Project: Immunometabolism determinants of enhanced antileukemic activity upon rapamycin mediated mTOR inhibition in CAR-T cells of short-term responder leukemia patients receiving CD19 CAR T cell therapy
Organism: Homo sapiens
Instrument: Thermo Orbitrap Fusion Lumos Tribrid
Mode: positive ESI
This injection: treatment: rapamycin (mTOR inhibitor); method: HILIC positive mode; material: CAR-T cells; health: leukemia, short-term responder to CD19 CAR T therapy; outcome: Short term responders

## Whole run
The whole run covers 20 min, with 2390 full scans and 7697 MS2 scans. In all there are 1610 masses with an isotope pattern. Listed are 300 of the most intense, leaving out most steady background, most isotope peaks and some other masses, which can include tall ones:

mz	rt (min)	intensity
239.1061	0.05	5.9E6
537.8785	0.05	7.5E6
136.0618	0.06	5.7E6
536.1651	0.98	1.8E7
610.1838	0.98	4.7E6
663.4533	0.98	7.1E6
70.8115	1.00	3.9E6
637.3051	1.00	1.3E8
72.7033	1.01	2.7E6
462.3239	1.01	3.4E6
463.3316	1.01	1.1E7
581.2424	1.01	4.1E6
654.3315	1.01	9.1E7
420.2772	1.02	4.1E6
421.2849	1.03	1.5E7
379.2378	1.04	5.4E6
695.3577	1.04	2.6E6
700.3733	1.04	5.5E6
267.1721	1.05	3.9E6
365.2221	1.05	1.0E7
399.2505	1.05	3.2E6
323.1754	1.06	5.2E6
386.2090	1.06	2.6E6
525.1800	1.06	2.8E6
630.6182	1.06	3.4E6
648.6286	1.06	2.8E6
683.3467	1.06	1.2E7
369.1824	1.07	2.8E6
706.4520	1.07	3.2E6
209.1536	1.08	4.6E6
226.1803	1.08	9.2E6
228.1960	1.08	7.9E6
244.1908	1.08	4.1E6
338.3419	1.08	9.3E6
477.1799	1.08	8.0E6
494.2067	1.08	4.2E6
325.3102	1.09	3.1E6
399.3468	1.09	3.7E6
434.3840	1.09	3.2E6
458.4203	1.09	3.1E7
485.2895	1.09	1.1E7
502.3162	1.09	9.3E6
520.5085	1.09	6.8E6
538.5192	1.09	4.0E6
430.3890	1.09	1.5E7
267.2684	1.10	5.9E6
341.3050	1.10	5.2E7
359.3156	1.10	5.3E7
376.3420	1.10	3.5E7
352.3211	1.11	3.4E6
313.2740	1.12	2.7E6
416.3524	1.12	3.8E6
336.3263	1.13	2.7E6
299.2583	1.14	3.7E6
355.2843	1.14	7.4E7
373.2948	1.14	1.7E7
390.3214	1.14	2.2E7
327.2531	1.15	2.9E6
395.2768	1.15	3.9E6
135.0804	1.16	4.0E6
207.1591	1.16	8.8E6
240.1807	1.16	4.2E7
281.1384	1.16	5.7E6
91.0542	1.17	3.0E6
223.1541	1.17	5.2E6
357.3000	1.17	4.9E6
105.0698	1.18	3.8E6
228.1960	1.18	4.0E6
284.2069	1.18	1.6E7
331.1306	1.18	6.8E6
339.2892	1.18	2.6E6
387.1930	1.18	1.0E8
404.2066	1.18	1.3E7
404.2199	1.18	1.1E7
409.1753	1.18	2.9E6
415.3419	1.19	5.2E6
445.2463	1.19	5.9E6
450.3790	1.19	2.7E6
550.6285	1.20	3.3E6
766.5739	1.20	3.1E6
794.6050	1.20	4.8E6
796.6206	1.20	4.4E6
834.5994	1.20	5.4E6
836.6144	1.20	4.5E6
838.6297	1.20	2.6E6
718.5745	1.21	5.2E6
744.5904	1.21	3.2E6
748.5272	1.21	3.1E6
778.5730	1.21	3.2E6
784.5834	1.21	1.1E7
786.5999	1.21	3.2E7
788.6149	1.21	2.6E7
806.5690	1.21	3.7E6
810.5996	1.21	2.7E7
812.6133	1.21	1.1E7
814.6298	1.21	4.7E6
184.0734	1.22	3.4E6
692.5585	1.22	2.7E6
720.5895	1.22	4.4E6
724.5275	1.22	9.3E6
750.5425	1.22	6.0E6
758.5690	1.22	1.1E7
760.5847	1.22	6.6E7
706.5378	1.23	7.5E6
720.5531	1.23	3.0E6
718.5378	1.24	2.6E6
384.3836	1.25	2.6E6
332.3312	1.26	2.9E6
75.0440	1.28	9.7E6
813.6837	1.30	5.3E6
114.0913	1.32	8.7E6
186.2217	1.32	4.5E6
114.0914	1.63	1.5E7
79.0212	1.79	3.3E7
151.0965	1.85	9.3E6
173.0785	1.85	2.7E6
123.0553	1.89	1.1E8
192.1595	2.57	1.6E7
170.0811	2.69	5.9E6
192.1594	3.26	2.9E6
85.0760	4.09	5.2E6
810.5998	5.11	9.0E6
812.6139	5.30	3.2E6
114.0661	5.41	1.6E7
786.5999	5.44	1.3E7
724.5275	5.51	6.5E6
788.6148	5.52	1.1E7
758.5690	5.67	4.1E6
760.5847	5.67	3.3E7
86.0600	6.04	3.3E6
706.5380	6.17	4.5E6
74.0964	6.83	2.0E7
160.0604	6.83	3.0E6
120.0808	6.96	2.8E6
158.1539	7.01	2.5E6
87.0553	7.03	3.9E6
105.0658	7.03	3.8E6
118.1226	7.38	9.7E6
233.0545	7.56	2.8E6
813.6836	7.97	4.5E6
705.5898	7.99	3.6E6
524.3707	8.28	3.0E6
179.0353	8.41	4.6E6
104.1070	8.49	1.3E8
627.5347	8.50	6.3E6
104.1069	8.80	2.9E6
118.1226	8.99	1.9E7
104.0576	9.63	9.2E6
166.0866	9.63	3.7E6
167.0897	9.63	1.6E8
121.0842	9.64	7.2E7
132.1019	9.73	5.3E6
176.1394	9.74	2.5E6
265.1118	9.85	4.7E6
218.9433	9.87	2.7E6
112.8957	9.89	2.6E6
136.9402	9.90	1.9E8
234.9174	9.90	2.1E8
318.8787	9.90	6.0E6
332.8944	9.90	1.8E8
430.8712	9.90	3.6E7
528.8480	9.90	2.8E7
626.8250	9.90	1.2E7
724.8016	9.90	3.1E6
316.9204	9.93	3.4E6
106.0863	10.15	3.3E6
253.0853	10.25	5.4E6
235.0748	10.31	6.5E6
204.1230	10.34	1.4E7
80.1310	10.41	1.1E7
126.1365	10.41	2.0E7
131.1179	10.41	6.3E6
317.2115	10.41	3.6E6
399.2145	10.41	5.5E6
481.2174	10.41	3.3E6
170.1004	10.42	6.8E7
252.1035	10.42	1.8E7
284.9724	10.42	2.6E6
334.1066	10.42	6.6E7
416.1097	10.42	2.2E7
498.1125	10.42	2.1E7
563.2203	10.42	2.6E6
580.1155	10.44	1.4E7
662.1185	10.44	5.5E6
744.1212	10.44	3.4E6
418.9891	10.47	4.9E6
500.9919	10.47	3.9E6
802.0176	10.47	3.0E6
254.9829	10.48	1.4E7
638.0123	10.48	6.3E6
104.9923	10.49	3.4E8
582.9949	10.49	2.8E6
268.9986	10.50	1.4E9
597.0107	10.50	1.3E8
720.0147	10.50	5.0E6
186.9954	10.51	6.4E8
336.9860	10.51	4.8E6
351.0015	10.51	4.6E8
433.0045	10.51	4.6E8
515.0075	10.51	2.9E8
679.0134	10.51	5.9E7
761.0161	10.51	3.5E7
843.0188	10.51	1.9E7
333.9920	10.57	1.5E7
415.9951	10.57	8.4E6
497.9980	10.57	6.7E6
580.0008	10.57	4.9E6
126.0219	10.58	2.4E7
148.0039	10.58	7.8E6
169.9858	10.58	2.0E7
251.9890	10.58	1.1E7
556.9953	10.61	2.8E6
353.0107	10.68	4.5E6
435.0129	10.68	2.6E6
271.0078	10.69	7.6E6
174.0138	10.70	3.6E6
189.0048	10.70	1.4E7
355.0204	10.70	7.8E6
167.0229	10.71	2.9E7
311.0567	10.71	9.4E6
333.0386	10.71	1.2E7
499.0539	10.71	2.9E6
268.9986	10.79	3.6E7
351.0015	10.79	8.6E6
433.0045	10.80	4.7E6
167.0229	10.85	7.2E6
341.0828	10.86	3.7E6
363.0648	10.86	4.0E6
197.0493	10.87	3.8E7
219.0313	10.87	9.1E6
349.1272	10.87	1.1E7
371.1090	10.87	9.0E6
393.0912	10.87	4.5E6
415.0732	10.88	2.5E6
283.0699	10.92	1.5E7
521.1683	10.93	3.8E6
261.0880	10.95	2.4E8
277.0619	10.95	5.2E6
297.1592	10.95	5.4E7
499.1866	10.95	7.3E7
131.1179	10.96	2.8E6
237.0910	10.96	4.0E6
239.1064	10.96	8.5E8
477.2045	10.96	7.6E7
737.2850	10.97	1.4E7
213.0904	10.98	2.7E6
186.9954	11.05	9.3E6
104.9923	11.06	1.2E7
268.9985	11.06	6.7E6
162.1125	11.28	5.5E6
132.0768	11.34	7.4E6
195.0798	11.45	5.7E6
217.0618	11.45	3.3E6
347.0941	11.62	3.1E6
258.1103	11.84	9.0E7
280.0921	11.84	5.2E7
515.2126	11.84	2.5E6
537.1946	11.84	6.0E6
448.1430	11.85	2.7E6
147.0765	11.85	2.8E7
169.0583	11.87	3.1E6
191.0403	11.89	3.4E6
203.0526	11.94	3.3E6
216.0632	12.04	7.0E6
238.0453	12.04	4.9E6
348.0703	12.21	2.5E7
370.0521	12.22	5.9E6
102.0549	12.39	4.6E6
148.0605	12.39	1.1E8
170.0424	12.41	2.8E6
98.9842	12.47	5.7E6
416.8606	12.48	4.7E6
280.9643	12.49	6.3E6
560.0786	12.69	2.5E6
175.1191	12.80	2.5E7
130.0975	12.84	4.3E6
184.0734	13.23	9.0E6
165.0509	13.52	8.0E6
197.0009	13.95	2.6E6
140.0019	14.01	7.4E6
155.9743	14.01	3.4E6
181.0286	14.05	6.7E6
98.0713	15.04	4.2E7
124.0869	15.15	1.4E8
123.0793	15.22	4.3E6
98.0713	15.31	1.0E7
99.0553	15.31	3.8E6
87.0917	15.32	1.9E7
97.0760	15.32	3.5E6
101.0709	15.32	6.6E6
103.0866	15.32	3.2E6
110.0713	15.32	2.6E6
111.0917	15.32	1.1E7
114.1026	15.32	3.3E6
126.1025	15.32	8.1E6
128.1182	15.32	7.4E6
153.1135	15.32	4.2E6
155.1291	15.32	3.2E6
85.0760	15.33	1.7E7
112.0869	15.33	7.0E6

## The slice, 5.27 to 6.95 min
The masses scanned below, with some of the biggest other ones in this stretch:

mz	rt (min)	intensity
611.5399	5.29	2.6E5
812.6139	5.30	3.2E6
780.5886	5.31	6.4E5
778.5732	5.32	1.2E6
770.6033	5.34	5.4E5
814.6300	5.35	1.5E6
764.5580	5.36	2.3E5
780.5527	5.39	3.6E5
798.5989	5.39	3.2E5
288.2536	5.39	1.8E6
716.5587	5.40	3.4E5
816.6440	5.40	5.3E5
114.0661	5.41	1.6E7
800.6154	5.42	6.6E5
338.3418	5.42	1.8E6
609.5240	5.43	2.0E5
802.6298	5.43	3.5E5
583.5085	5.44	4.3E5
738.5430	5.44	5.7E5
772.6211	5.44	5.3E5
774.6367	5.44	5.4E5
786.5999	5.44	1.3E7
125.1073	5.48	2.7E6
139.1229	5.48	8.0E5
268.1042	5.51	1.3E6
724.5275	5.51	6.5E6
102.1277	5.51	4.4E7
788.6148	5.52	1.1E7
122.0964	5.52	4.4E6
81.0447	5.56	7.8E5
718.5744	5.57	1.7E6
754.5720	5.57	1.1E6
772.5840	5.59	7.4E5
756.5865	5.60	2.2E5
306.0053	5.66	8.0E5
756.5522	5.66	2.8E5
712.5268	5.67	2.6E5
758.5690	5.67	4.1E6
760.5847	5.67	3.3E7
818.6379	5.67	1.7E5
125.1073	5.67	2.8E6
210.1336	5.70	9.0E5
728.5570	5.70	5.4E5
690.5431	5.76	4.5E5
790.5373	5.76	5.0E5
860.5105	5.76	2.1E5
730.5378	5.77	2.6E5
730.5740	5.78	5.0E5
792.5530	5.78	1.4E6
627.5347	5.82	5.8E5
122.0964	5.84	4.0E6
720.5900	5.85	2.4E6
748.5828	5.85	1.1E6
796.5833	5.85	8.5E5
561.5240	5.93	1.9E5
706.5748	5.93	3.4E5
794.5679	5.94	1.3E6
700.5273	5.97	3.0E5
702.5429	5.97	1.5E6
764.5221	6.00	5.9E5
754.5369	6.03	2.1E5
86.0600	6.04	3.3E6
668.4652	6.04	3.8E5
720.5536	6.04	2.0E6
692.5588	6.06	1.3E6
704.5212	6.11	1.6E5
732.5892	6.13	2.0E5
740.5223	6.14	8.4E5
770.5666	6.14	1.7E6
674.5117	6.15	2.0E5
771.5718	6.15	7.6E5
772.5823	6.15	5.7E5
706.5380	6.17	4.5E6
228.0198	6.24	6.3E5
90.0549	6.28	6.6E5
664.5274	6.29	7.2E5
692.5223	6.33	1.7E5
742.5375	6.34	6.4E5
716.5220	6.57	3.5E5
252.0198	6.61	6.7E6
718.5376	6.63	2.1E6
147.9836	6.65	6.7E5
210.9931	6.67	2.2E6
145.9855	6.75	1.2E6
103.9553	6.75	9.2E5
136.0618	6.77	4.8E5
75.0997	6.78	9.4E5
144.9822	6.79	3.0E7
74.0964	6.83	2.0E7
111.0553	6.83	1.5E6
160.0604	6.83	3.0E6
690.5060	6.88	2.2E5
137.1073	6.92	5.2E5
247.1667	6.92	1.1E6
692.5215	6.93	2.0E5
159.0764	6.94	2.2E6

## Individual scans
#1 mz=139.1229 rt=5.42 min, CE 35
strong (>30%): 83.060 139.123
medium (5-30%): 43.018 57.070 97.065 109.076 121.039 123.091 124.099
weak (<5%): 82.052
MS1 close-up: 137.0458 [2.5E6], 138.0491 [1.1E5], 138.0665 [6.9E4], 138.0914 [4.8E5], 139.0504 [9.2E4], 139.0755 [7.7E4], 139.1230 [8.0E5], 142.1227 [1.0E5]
Composition C8H15N2+; not identified further.
Possible structures (probability):
- 5-tert-butyl-2-methyl-1H-imidazole, Cc1ncc(C(C)(C)C)[nH]1 as [M+H]+ (5%)
- C4mim, CCCCn1cc[n+](C)c1 as [M]+ (4%)
- 2-tert-butyl-1,4-dihydropyrazine, CC(C)(C)C1=CNC=CN1 as [M+H]+ (3%)
- not listed (88%)
Peak assignments:
- 139.123 precursor
- 123.091 C7H11N2+
- 109.076 C6H9N2+
- 83.060 C4H7N2+
- 57.070 C4H9+

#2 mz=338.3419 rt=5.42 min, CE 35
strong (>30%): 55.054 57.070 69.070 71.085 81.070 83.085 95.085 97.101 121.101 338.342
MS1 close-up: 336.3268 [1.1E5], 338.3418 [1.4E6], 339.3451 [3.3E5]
FA 22:1 amide, C22H43NO, [M+H]+ (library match). Compound class: fatty acid amide.
Peak assignments:
- 338.342 precursor
- 121.101 C9H13+
- 97.101 C7H13+
- 95.085 C7H11+
- 83.085 C6H11+
- 81.070 C6H9+
- 71.085 C5H11+
- 69.070 C5H9+
- 57.070 C4H9+
- 55.054 C4H7+

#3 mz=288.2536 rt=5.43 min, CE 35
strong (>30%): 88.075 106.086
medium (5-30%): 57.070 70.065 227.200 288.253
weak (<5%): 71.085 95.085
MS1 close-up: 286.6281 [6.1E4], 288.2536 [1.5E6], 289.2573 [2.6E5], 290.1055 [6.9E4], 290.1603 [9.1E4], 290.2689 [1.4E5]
Neutral formula C16H33NO3 ([M+H]+); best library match Lauryl diethanolamide, SMILES C(CC)CCCCCCCCC(=O)N(CCO)CCO. Branching and double-bond position are not determined by this spectrum. Class: Lipids and lipid-like molecules > Fatty Acyls.
Peak assignments:
- 288.253 precursor
- 227.200 C14H27O2+
- 106.086 C4H12NO2+
- 95.085 C7H11+
- 88.075 C4H10NO+
- 71.085 C5H11+
- 70.065 C4H8N+
- 57.070 C4H9+

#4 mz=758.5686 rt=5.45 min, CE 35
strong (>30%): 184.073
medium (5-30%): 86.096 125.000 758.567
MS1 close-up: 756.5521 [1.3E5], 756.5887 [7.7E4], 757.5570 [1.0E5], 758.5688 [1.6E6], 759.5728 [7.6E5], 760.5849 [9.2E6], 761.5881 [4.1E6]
Lipid: PC 34:2 (C42H80NO8P, [M+H]+).
Peak assignments:
- 758.567 precursor
- 184.073 C5H15NO4P+
- 125.000 C2H6O4P+
- 86.096 C5H12N+

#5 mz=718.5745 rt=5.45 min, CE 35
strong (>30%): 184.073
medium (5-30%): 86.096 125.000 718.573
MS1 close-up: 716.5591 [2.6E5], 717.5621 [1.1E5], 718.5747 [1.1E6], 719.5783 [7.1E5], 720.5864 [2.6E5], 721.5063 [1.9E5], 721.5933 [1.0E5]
ether phosphatidylcholine; PC O-32:1; C40H80NO7P; [M+H]+. Only the total of carbons and double bonds is known.
Peak assignments:
- 718.573 precursor
- 184.073 C5H15NO4P+
- 125.000 C2H6O4P+
- 86.096 C5H12N+

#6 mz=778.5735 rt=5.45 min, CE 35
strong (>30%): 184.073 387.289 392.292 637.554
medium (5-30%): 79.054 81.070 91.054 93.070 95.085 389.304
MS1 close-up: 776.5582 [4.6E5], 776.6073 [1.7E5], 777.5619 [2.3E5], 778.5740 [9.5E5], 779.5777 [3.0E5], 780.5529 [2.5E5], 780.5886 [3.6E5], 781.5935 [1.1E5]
Composition C45H81NO7P+; not identified further. Likely class: Glycerophospholipids.
Peak assignments:
- 637.554 C43H73O3+
- 392.292 C20H43NO4P+
- 389.304 C25H41O3+
- 387.289 C25H39O3+
- 184.073 C5H15NO4P+
- 95.085 C7H11+
- 93.070 C7H9+
- 91.054 C7H7+
- 81.070 C6H9+
- 79.054 C6H7+

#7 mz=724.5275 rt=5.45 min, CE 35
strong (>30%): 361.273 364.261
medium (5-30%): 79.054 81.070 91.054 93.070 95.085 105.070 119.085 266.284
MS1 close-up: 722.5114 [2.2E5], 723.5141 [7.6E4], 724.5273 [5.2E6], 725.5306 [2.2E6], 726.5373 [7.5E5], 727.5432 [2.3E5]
Likely formula C41H74NO7P ([M+H]+, ion C41H75NO7P+). Likely class: Glycerophospholipids.
Peak assignments:
- 364.261 C18H39NO4P+
- 361.273 C23H37O3+
- 266.284 C18H36N+
- 119.085 C9H11+
- 105.070 C8H9+
- 95.085 C7H11+
- 93.070 C7H9+
- 91.054 C7H7+
- 81.070 C6H9+
- 79.054 C6H7+

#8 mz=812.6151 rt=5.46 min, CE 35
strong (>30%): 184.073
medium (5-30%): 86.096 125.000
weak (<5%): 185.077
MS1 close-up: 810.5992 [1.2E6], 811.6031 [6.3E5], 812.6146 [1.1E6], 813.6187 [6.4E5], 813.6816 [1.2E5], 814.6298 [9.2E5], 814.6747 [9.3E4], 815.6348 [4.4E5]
Fragments are those of a phosphatidylcholine. Mass fits PC 38:3, C46H86NO8P, as [M+H]+.
Peak assignments:
- 184.073 C5H15NO4P+
- 125.000 C2H6O4P+
- 86.096 C5H12N+

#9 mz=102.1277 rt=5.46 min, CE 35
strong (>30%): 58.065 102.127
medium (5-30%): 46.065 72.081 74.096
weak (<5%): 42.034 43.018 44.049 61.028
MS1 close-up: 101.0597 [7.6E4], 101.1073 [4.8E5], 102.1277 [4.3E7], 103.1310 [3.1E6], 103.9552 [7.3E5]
Composition C6H16N+; not identified further. Likely class: Organonitrogen compounds.
Peak assignments:
- 102.127 precursor
- 74.096 C4H12N+
- 72.081 C4H10N+
- 58.065 C3H8N+
- 46.065 C2H8N+
- 44.049 C2H6N+

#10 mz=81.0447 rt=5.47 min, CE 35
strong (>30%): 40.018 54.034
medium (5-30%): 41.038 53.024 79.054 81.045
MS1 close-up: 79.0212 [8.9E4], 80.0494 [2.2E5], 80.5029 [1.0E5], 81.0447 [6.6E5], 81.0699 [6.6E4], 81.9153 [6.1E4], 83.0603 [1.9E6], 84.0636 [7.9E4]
Composition C4H5N2+; not identified further.
Peak assignments:
- 81.045 precursor
- 54.034 C3H4N+
- 41.038 C3H5+
- 40.018 C2H2N+

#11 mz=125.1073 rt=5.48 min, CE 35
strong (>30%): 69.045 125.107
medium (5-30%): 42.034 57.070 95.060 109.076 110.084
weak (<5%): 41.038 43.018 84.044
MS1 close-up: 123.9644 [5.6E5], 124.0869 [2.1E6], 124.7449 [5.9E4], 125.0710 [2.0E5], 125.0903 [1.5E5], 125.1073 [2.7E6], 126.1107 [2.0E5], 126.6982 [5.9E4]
Composition C7H13N2+; not identified further. Likely class: Azoles.
Peak assignments:
- 125.107 precursor
- 109.076 C6H9N2+
- 95.060 C5H7N2+
- 69.045 C3H5N2+
- 57.070 C4H9+
- 42.034 C2H4N+
- 41.038 C3H5+

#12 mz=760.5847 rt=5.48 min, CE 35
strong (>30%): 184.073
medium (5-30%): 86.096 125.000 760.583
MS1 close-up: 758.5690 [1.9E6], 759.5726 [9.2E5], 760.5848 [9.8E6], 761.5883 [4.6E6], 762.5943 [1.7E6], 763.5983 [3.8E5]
phosphatidylcholine; PC 34:1; C42H82NO8P; [M+H]+.
Peak assignments:
- 760.583 precursor
- 184.073 C5H15NO4P+
- 125.000 C2H6O4P+
- 86.096 C5H12N+

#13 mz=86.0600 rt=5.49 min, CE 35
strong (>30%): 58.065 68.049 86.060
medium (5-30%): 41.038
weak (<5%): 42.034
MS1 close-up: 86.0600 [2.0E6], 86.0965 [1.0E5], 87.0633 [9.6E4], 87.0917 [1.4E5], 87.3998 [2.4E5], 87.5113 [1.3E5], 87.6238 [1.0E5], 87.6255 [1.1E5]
Likely formula C4H7NO ([M+H]+, ion C4H8NO+).
Peak assignments:
- 86.060 precursor
- 68.049 C4H6N+
- 58.065 C3H8N+
- 41.038 C3H5+

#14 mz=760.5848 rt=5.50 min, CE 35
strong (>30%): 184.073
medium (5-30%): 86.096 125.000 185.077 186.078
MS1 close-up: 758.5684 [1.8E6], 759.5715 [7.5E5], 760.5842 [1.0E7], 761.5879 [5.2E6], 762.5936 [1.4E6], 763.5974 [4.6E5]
Level 3: PC 34:1 | C42H82NO8P | [M+H]+.
Peak assignments:
- 184.073 C5H15NO4P+
- 125.000 C2H6O4P+
- 86.096 C5H12N+

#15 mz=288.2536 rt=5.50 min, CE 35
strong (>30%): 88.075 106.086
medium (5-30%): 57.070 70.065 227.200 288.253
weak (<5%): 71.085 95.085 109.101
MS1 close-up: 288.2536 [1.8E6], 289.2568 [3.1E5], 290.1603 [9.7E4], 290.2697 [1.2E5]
[M+H]+, C16H33NO3, CCCCCCCCCCCC(=O)N(CCO)CCO, Lauryl diethanolamide [level 2] The spectrum does not place double bonds or branches. Compound class: Fatty Acyls.
Peak assignments:
- 288.253 precursor
- 227.200 C14H27O2+
- 109.101 C8H13+
- 106.086 C4H12NO2+
- 95.085 C7H11+
- 88.075 C4H10NO+
- 71.085 C5H11+
- 70.065 C4H8N+
- 57.070 C4H9+

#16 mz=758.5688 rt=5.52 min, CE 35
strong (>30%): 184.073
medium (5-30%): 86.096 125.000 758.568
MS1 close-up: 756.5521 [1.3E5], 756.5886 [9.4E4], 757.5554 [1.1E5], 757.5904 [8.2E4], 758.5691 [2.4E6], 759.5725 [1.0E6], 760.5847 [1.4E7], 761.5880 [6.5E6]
Level 3: PC 34:2 | C42H80NO8P | [M+H]+. Sum composition; the individual chains are not resolved.
Peak assignments:
- 758.568 precursor
- 184.073 C5H15NO4P+
- 125.000 C2H6O4P+
- 86.096 C5H12N+

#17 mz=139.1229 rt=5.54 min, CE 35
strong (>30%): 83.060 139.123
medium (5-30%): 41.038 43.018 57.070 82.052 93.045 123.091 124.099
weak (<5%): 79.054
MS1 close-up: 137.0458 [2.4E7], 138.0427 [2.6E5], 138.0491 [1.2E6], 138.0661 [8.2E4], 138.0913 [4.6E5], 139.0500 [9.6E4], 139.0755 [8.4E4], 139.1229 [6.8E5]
Composition C8H15N2+; not identified further.
Possible structures (probability):
- 5-tert-butyl-2-methyl-1H-imidazole, Cc1ncc(C(C)(C)C)[nH]1 as [M+H]+ (5%)
- C4mim, CCCCn1cc[n+](C)c1 as [M]+ (4%)
- 2-tert-butyl-1,4-dihydropyrazine, CC(C)(C)C1=CNC=CN1 as [M+H]+ (3%)
- not listed (88%)
Peak assignments:
- 139.123 precursor
- 123.091 C7H11N2+
- 83.060 C4H7N2+
- 79.054 C6H7+
- 57.070 C4H9+
- 41.038 C3H5+

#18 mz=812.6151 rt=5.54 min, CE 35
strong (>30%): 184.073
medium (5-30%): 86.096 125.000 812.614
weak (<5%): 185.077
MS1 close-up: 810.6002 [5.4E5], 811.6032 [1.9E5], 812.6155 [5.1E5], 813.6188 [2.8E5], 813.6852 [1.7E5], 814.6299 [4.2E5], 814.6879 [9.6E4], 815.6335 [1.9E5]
Fragments are those of a phosphatidylcholine. Mass fits PC 38:3, C46H86NO8P, as [M+H]+.
Peak assignments:
- 812.614 precursor
- 184.073 C5H15NO4P+
- 125.000 C2H6O4P+
- 86.096 C5H12N+

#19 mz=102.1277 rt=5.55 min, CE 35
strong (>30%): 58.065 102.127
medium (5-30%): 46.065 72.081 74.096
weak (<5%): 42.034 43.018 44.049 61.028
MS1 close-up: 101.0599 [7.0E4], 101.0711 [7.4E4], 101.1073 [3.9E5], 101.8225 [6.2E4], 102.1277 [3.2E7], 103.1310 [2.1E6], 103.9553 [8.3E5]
Composition C6H16N+; not identified further. Likely class: Organonitrogen compounds.
Peak assignments:
- 102.127 precursor
- 74.096 C4H12N+
- 72.081 C4H10N+
- 58.065 C3H8N+
- 46.065 C2H8N+
- 44.049 C2H6N+

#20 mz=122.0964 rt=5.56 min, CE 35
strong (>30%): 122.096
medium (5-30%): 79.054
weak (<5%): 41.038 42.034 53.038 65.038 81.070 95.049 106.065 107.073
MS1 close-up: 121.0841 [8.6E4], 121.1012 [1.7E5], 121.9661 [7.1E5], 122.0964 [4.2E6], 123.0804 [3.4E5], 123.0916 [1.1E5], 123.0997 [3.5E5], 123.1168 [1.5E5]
Composition C8H12N+; not identified further. Likely class: Pyridines and derivatives.
Peak assignments:
- 122.096 precursor
- 107.073 C7H9N+•
- 106.065 C7H8N+
- 81.070 C6H9+
- 79.054 C6H7+
- 65.038 C5H5+
- 53.038 C4H5+
- 42.034 C2H4N+
- 41.038 C3H5+

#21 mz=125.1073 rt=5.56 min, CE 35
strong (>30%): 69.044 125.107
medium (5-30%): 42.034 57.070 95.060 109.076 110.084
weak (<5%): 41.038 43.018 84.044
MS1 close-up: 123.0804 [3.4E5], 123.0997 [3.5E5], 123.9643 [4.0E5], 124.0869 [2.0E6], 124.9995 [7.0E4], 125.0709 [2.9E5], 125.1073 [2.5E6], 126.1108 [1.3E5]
Composition C7H13N2+; not identified further. Likely class: Azoles.
Peak assignments:
- 125.107 precursor
- 109.076 C6H9N2+
- 95.060 C5H7N2+
- 69.044 C3H5N2+
- 57.070 C4H9+
- 42.034 C2H4N+
- 41.038 C3H5+

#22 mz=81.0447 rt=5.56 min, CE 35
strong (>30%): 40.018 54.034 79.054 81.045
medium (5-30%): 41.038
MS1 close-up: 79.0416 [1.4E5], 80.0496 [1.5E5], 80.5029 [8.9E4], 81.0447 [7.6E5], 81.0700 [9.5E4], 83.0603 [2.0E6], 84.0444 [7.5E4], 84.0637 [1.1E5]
Composition C4H5N2+; not identified further.
Peak assignments:
- 81.045 precursor
- 54.034 C3H4N+
- 41.038 C3H5+
- 40.018 C2H2N+

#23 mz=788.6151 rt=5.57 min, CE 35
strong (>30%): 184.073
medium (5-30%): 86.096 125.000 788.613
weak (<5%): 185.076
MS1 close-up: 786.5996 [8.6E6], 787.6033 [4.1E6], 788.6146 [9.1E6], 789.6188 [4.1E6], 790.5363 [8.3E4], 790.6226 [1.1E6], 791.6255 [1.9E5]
Fragments are those of a phosphatidylcholine. Mass fits PC 36:1, C44H86NO8P, as [M+H]+.
Peak assignments:
- 788.613 precursor
- 184.073 C5H15NO4P+
- 125.000 C2H6O4P+
- 86.096 C5H12N+

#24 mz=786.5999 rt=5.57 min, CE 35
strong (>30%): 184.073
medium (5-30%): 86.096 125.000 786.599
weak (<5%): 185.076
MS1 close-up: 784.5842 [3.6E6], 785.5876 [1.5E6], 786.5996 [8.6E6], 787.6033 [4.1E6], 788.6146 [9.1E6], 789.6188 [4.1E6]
phosphatidylcholine; PC 36:2; C44H84NO8P; [M+H]+.
Peak assignments:
- 786.599 precursor
- 184.073 C5H15NO4P+
- 125.000 C2H6O4P+
- 86.096 C5H12N+

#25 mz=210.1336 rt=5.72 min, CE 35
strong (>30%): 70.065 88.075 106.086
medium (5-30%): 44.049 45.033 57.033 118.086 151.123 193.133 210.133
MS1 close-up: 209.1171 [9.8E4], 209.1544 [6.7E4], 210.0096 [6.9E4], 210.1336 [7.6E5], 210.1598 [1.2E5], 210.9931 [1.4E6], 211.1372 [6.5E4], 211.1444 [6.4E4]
Likely bis-tris, OCCN(CCO)C(CO)(CO)CO (C8H19NO5, [M+H]+). Likely class: Organonitrogen compounds.
Possible structures for C8H19NO5 [M+H]+ (probability):
- bis-tris, OCCN(CCO)C(CO)(CO)CO (74%)
- not listed (26%)
Peak assignments:
- 210.133 precursor
- 118.086 C5H12NO2+
- 106.086 C4H12NO2+
- 88.075 C4H10NO+
- 70.065 C4H8N+
- 57.033 C3H5O+
- 45.033 C2H5O+
- 44.049 C2H6N+

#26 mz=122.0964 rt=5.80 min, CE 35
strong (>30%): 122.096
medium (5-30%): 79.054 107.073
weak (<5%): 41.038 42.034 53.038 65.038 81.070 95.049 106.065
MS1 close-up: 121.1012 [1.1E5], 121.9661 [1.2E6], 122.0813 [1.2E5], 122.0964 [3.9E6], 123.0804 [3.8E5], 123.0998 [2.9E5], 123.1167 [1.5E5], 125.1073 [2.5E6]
Tentatively 2,4,6-Trimethylpyridine, Cc1cc(C)nc(C)c1 (C8H11N, [M+H]+). Likely class: Pyridines and derivatives.
Possible structures for C8H11N [M+H]+ (probability):
- 2,4,6-Trimethylpyridine, Cc1cc(C)nc(C)c1 (50%)
- 2,3,6-trimethylpyridine, Cc1ccc(C)c(C)n1 (6%)
- not listed (44%)
Peak assignments:
- 122.096 precursor
- 107.073 C7H9N+•
- 106.065 C7H8N+
- 81.070 C6H9+
- 79.054 C6H7+
- 65.038 C5H5+
- 53.038 C4H5+
- 42.034 C2H4N+
- 41.038 C3H5+

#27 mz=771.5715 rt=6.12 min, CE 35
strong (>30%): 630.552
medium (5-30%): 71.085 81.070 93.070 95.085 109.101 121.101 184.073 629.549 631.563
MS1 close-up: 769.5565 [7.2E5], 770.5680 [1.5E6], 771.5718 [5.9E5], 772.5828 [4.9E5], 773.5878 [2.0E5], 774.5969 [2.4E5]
Composition C43H81NO8P+; not identified further. What was isolated is the M+1 isotope of that ion.

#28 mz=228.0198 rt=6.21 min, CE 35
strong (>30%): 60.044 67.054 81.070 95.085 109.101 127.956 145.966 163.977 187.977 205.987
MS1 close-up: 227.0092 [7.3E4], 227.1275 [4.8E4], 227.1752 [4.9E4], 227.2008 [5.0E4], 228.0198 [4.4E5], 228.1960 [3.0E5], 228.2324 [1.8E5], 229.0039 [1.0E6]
Formula: undetermined. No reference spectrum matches. The spectrum may be mixed.

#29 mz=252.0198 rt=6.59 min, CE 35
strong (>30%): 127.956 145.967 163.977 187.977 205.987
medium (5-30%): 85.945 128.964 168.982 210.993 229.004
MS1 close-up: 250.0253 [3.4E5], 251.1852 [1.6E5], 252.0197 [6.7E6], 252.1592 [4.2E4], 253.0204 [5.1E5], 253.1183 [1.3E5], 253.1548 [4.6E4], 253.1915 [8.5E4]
Likely inorganic or metal-containing ion.

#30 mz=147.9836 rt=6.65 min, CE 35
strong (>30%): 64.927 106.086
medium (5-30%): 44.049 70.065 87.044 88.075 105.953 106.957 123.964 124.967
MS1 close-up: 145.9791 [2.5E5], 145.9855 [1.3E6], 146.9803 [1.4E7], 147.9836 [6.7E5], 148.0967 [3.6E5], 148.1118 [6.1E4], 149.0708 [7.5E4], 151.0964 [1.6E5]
Formula: undetermined. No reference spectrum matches.

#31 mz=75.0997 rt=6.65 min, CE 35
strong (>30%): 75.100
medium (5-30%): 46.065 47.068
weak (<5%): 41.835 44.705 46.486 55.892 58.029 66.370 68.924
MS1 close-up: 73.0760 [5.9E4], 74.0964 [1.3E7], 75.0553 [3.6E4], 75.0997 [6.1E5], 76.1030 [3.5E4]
Composition C4H12N+; not identified further. What was isolated is the M+1 isotope of that ion.

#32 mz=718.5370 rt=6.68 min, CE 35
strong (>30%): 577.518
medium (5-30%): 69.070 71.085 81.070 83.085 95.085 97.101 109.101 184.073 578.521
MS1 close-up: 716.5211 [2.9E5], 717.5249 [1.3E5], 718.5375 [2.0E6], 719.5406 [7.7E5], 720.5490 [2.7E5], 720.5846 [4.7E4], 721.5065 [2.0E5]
Composition C39H77NO8P+; not identified further. Likely class: Glycerophospholipids. A better scan would help confirm this.
Peak assignments:
- 577.518 C37H69O4+
- 184.073 C5H15NO4P+
- 109.101 C8H13+
- 97.101 C7H13+
- 95.085 C7H11+
- 83.085 C6H11+
- 81.070 C6H9+
- 71.085 C5H11+
- 69.070 C5H9+

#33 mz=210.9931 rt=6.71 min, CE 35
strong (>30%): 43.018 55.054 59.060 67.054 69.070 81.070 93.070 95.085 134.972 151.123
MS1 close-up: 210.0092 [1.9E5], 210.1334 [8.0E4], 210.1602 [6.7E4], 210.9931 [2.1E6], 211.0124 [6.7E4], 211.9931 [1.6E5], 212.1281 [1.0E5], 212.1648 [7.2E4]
Formula: undetermined. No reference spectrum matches.

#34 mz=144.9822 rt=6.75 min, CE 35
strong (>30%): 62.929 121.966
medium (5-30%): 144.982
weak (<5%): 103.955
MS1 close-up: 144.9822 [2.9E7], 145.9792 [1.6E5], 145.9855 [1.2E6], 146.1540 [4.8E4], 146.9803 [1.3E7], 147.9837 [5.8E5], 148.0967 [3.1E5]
Likely inorganic or metal-containing ion.

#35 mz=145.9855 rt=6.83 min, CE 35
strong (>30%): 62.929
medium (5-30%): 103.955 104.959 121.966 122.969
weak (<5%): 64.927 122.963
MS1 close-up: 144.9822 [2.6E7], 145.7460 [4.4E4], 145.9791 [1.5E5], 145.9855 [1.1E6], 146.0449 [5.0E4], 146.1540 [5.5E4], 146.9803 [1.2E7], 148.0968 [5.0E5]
Likely inorganic or metal-containing ion.

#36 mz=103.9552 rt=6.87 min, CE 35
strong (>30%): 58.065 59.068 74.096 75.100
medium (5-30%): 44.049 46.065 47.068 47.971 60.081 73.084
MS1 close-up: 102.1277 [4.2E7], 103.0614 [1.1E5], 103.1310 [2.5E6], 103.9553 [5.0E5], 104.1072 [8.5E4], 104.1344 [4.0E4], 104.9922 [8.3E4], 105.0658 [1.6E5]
Formula: undetermined. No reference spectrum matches.

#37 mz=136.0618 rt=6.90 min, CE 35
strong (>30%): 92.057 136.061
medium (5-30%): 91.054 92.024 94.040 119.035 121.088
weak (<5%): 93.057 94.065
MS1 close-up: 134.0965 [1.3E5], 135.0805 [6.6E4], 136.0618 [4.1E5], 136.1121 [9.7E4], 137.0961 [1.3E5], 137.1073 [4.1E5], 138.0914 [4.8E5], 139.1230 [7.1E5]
Composition C5H6N5+; not identified further.

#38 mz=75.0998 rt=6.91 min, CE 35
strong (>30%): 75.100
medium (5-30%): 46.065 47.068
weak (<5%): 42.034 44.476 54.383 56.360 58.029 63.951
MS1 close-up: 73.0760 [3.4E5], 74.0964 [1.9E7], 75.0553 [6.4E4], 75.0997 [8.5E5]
Composition C4H12N+; not identified further. What was isolated is the M+1 isotope of that ion.

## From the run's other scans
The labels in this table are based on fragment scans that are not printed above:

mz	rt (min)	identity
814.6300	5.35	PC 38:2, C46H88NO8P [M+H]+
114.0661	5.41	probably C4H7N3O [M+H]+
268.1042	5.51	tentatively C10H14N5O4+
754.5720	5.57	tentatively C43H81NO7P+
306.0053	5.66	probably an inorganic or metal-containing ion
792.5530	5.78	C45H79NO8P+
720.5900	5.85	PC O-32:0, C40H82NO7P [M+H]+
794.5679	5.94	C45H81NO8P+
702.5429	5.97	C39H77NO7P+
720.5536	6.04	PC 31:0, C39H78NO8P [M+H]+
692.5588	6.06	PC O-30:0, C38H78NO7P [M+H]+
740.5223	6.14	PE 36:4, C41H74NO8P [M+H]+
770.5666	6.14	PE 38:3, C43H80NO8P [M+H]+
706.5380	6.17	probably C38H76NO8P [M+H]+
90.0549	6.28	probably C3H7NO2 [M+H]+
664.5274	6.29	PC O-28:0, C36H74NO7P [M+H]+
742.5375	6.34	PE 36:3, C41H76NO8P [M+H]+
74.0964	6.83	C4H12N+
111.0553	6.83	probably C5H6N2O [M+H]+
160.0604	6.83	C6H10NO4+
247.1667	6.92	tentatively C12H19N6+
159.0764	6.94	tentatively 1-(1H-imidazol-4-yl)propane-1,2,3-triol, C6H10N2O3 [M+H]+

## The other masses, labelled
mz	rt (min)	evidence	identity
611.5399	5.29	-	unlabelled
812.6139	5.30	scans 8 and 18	PC 38:3, C46H86NO8P [M+H]+
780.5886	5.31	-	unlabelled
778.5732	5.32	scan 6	C45H81NO7P+
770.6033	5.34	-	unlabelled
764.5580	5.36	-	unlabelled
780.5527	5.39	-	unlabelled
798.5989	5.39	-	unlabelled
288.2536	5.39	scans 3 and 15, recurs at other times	putatively Lauryl diethanolamide or an isomer, C16H33NO3 [M+H]+, usually a lab contaminant (perhaps background, or a peak's tail)
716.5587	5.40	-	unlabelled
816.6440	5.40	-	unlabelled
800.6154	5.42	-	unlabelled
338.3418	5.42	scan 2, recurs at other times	putatively FA 22:1 amide, C22H43NO [M+H]+, usually a lab contaminant (perhaps background, or a peak's tail)
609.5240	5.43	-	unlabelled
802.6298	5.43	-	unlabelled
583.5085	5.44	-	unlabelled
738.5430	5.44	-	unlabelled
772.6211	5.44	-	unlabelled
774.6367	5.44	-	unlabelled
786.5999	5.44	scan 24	PC 36:2, C44H84NO8P [M+H]+
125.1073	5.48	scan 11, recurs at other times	C7H13N2+ (perhaps background, or a peak's tail)
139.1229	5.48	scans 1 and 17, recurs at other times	C8H15N2+ (perhaps background, or a peak's tail)
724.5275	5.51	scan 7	probably C41H74NO7P [M+H]+
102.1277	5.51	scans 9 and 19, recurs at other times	C6H16N+ (perhaps background, or a peak's tail)
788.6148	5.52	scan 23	PC 36:1, C44H86NO8P [M+H]+
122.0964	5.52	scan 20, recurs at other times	C8H12N+ (perhaps background, or a peak's tail)
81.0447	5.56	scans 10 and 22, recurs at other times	C4H5N2+ (perhaps background, or a peak's tail)
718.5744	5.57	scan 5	PC O-32:1, C40H80NO7P [M+H]+
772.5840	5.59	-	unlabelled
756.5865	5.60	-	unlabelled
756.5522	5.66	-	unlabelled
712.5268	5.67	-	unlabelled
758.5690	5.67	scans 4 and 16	PC 34:2, C42H80NO8P [M+H]+
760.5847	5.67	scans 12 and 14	PC 34:1, C42H82NO8P [M+H]+
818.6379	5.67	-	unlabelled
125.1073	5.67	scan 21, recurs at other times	C7H13N2+ (perhaps background, or a peak's tail)
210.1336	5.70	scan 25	likely bis-tris, C8H19NO5 [M+H]+, usually a lab contaminant
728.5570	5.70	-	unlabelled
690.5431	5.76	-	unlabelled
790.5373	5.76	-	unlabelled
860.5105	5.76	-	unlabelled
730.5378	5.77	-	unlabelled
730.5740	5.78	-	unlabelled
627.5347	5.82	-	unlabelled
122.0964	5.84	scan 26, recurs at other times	tentatively 2,4,6-Trimethylpyridine, C8H11N [M+H]+, usually a lab contaminant (perhaps background, or a peak's tail)
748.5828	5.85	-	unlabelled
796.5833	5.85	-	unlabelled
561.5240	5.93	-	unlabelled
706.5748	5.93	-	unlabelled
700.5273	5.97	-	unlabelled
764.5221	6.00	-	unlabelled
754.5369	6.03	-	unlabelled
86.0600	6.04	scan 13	probably C4H7NO [M+H]+
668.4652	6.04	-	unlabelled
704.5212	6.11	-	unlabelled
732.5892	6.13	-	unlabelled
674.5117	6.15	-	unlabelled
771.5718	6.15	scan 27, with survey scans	probably an isotope peak of 770.5666
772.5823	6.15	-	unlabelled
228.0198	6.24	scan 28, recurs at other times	unlabelled (perhaps background, or a peak's tail)
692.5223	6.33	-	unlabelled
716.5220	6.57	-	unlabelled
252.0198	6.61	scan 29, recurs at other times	probably an inorganic or metal-containing ion (perhaps background, or a peak's tail)
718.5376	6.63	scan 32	probably C39H77NO8P+
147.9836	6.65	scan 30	unlabelled
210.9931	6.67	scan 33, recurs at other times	unlabelled (perhaps background, or a peak's tail)
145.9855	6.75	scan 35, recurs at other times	probably an inorganic or metal-containing ion (perhaps background, or a peak's tail)
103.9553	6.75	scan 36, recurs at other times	unlabelled (perhaps background, or a peak's tail)
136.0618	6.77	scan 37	probably C5H6N5+
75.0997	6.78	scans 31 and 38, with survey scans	probably an isotope peak of 74.0964
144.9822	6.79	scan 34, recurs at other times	probably an inorganic or metal-containing ion (perhaps background, or a peak's tail)
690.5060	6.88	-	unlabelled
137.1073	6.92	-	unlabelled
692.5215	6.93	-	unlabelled